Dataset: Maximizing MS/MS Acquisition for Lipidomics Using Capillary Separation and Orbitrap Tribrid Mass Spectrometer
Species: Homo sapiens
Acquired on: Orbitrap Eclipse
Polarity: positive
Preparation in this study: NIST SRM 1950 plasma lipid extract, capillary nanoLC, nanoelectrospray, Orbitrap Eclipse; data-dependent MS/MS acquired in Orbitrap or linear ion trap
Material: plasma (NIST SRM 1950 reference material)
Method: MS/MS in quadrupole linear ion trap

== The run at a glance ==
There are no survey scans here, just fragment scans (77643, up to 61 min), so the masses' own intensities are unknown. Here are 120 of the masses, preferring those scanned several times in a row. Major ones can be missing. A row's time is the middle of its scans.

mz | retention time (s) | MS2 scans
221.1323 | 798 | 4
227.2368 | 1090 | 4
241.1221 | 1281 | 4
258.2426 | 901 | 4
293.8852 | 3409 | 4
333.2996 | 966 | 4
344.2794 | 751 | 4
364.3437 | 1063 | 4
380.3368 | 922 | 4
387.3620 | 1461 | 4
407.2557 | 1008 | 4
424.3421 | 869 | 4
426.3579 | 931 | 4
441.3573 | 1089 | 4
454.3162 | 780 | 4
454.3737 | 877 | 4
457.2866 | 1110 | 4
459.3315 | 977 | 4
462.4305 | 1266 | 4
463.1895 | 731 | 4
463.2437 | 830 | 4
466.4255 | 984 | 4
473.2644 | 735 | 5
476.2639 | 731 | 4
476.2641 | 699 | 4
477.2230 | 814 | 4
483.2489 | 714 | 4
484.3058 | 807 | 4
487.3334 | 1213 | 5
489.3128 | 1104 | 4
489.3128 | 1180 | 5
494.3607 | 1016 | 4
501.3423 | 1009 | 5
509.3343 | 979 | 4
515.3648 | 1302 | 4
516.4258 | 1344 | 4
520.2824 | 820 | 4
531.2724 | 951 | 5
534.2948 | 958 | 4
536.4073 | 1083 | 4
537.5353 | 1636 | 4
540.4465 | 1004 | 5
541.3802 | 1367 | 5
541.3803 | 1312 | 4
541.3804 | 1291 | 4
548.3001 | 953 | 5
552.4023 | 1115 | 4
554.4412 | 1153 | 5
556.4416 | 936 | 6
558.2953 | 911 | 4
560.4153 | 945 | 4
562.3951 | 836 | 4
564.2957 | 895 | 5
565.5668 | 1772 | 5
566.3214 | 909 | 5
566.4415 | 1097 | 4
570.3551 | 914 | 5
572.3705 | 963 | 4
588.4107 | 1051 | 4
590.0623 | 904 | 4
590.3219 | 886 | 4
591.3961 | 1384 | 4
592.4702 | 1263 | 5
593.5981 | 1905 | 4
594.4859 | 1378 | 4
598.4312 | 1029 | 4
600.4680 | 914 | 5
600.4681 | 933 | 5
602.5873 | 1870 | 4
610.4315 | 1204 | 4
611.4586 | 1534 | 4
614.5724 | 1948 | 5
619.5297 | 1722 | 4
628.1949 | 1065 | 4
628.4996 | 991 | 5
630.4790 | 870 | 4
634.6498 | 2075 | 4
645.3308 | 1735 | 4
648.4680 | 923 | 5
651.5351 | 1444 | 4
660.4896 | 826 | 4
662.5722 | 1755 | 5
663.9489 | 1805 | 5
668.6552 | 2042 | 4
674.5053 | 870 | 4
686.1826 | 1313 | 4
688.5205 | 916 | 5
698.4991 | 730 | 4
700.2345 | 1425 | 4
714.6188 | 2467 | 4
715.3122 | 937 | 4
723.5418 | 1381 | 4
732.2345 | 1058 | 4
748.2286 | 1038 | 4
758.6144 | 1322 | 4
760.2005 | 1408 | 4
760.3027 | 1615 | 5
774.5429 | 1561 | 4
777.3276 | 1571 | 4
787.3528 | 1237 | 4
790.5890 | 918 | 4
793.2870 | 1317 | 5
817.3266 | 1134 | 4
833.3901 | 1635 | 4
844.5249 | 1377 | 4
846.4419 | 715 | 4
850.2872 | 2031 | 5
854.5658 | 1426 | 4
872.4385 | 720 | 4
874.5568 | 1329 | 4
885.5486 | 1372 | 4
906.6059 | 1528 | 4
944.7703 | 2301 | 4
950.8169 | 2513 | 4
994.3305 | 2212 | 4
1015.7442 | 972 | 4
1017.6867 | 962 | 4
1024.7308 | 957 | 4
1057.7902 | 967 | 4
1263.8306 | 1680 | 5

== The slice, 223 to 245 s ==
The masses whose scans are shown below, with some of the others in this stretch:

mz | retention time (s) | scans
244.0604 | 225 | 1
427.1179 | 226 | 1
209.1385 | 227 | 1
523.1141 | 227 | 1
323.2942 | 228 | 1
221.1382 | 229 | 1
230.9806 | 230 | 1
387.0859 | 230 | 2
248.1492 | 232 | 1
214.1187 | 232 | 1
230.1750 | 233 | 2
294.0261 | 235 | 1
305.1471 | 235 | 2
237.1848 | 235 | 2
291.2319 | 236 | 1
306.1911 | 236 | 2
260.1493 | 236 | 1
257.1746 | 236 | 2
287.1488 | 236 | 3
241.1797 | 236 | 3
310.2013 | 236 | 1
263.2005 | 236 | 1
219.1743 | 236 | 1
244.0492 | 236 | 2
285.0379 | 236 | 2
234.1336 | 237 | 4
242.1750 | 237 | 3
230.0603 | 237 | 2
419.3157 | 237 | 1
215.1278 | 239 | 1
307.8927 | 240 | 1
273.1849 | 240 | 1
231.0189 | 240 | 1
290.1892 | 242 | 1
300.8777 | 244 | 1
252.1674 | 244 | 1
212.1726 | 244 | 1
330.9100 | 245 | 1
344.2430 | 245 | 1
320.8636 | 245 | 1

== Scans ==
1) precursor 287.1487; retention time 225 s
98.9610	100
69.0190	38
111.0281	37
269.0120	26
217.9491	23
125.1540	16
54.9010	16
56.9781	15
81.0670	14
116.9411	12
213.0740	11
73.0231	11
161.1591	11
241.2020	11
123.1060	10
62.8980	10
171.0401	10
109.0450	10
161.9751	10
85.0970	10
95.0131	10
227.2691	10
Unassigned.

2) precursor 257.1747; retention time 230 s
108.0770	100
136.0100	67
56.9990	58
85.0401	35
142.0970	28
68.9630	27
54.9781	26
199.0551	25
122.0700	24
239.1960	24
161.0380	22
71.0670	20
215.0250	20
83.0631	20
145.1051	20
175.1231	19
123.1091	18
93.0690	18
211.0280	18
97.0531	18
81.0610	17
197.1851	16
Not annotated.

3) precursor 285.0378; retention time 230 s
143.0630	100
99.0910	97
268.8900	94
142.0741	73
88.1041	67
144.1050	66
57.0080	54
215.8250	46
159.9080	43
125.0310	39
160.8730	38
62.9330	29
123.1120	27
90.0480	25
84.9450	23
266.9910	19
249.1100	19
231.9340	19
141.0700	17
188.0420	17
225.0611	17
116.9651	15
Unknown.

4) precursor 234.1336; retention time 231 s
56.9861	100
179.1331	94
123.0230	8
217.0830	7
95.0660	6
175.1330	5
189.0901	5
Tentative composition C10H20NO5+. Much of the strong signal is not assigned to this ion.

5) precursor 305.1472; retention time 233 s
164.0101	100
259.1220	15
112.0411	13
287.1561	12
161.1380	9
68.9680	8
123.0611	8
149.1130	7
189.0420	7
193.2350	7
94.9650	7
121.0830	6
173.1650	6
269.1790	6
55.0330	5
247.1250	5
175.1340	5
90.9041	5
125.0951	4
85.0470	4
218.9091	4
Tentative composition C14H22N2NaO4+. Another ion of the same compound would help confirm this. Confidence 0.77.
Peak assignments:
- 125.0951: C8H13O+

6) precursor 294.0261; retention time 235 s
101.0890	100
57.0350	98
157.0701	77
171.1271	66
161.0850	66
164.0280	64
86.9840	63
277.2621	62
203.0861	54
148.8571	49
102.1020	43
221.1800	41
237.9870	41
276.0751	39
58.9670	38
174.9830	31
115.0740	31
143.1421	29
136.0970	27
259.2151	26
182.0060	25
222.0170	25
Unassigned.

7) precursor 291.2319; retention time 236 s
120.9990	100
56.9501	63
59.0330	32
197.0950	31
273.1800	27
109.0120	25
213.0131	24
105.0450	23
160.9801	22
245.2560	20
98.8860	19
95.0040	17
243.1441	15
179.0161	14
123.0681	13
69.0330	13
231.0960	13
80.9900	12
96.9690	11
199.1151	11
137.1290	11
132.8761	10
Tentative composition C19H31O2+. Much of the strong signal is not assigned to this ion.

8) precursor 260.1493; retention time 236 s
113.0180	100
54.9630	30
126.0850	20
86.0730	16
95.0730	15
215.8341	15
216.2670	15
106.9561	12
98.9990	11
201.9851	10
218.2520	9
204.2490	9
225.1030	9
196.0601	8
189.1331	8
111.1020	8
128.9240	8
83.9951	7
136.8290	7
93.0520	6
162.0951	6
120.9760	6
Tentative composition C12H22NO5+. Much of the strong signal is not assigned to this ion.

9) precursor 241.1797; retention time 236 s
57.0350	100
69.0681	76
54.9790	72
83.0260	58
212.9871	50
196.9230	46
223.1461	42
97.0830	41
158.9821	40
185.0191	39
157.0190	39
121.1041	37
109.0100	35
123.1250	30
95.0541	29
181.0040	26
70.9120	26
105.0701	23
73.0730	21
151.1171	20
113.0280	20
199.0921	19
No confident match or formula.

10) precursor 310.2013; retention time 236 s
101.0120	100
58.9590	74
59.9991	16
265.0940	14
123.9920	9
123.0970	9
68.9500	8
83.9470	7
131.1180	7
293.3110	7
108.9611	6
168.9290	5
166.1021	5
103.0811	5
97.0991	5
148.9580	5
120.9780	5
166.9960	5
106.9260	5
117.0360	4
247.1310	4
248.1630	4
Tentative composition C17H28NO4+.

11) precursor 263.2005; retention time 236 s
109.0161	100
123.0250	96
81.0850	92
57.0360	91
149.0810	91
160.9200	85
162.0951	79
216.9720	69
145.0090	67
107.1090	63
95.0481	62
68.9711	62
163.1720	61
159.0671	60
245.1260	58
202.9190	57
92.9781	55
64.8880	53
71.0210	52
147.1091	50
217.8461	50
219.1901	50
Tentative composition C17H27O2+. Much of the strong signal is not assigned to this ion.

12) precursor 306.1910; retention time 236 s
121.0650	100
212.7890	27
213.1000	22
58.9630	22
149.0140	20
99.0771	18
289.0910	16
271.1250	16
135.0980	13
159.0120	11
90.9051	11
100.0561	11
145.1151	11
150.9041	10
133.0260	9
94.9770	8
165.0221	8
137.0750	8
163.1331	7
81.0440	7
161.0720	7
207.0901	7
No annotation.

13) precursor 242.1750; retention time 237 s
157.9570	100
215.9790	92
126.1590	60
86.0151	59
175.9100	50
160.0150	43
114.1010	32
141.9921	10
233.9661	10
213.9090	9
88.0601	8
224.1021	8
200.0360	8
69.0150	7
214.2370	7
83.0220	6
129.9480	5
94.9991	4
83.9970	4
Tentative composition C13H24NO3+. This scan alone may not settle the call. Much of the strong signal is not assigned to this ion.

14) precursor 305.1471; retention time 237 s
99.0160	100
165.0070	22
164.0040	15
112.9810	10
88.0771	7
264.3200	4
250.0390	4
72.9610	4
Tentative composition C14H22N2NaO4+. Confidence 0.58.

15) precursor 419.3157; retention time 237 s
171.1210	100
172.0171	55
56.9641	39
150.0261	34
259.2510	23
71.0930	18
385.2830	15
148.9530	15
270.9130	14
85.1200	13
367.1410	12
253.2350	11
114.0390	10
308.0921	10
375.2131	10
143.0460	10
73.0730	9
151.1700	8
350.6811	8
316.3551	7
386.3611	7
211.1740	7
Tentative composition C26H43O4+. Much of the strong signal is not assigned to this ion.

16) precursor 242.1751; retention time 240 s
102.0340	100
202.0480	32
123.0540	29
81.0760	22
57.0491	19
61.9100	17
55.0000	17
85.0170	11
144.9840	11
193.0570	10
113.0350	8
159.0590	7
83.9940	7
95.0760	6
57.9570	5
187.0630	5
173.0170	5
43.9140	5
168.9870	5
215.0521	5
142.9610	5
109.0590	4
Tentative composition C13H24NO3+. Much of the strong signal is not assigned to this ion.

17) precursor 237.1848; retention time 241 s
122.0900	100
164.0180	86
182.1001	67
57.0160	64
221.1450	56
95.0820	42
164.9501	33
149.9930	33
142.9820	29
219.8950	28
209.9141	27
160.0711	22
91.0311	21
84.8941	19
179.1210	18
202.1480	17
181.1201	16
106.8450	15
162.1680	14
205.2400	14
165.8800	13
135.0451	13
Tentative composition C15H25O2+. Much of the strong signal is not assigned to this ion.

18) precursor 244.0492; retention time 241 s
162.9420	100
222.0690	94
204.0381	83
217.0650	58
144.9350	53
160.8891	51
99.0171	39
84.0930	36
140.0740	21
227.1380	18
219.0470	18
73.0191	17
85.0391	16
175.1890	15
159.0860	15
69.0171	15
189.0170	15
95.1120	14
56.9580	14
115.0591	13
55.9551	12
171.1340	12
Unassigned.

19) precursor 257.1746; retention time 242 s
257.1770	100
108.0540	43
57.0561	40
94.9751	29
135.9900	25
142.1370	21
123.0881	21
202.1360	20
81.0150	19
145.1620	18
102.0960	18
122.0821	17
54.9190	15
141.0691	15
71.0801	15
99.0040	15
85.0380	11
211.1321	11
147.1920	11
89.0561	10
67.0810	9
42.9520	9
Mass differences fit C2H6O to 211.1321.

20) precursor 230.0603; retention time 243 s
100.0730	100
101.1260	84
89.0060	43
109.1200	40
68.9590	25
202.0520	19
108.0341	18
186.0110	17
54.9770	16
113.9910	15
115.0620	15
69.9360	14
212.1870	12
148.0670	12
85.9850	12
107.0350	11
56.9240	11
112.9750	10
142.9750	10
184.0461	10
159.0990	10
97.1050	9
Unknown.

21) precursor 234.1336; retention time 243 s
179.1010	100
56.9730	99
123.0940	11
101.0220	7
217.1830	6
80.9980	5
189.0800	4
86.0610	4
Tentative composition C10H20NO5+. Much of the strong signal is not assigned to this ion.

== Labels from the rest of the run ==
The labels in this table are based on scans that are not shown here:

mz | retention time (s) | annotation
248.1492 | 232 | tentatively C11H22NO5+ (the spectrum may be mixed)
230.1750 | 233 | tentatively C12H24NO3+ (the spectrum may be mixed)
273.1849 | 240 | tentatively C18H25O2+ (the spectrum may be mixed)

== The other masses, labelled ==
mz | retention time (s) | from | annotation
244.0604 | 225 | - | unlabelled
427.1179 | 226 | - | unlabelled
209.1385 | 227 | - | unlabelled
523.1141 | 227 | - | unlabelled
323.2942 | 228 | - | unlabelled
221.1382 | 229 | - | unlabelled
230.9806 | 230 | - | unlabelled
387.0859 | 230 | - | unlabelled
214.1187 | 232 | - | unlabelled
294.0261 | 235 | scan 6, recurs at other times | unlabelled (perhaps background, or a peak's tail)
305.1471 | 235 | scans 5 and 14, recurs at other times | tentatively C14H22N2NaO4+ (perhaps background, or a peak's tail)
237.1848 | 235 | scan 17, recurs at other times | tentatively C15H25O2+ (the spectrum may be mixed) (perhaps background, or a peak's tail)
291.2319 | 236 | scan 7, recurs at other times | tentatively C19H31O2+ (the spectrum may be mixed) (perhaps background, or a peak's tail)
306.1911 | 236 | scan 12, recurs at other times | unlabelled (perhaps background, or a peak's tail)
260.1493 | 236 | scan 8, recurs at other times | tentatively C12H22NO5+ (the spectrum may be mixed) (perhaps background, or a peak's tail)
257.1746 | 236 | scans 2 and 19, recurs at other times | unlabelled (perhaps background, or a peak's tail)
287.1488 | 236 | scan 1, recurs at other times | unlabelled (perhaps background, or a peak's tail)
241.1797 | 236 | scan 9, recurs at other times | unlabelled (perhaps background, or a peak's tail)
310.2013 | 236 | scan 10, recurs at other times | tentatively C17H28NO4+ (perhaps background, or a peak's tail)
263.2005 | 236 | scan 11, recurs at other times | tentatively C17H27O2+ (the spectrum may be mixed) (perhaps background, or a peak's tail)
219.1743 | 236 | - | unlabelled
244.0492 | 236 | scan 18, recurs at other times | unlabelled (perhaps background, or a peak's tail)
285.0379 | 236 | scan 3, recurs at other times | unlabelled (perhaps background, or a peak's tail)
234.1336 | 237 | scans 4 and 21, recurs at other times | tentatively C10H20NO5+ (the spectrum may be mixed) (perhaps background, or a peak's tail)
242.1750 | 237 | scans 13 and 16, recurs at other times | tentatively C13H24NO3+ (the spectrum may be mixed) (perhaps background, or a peak's tail)
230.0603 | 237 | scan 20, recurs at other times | unlabelled (perhaps background, or a peak's tail)
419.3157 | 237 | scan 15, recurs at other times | tentatively C26H43O4+ (the spectrum may be mixed) (perhaps background, or a peak's tail)
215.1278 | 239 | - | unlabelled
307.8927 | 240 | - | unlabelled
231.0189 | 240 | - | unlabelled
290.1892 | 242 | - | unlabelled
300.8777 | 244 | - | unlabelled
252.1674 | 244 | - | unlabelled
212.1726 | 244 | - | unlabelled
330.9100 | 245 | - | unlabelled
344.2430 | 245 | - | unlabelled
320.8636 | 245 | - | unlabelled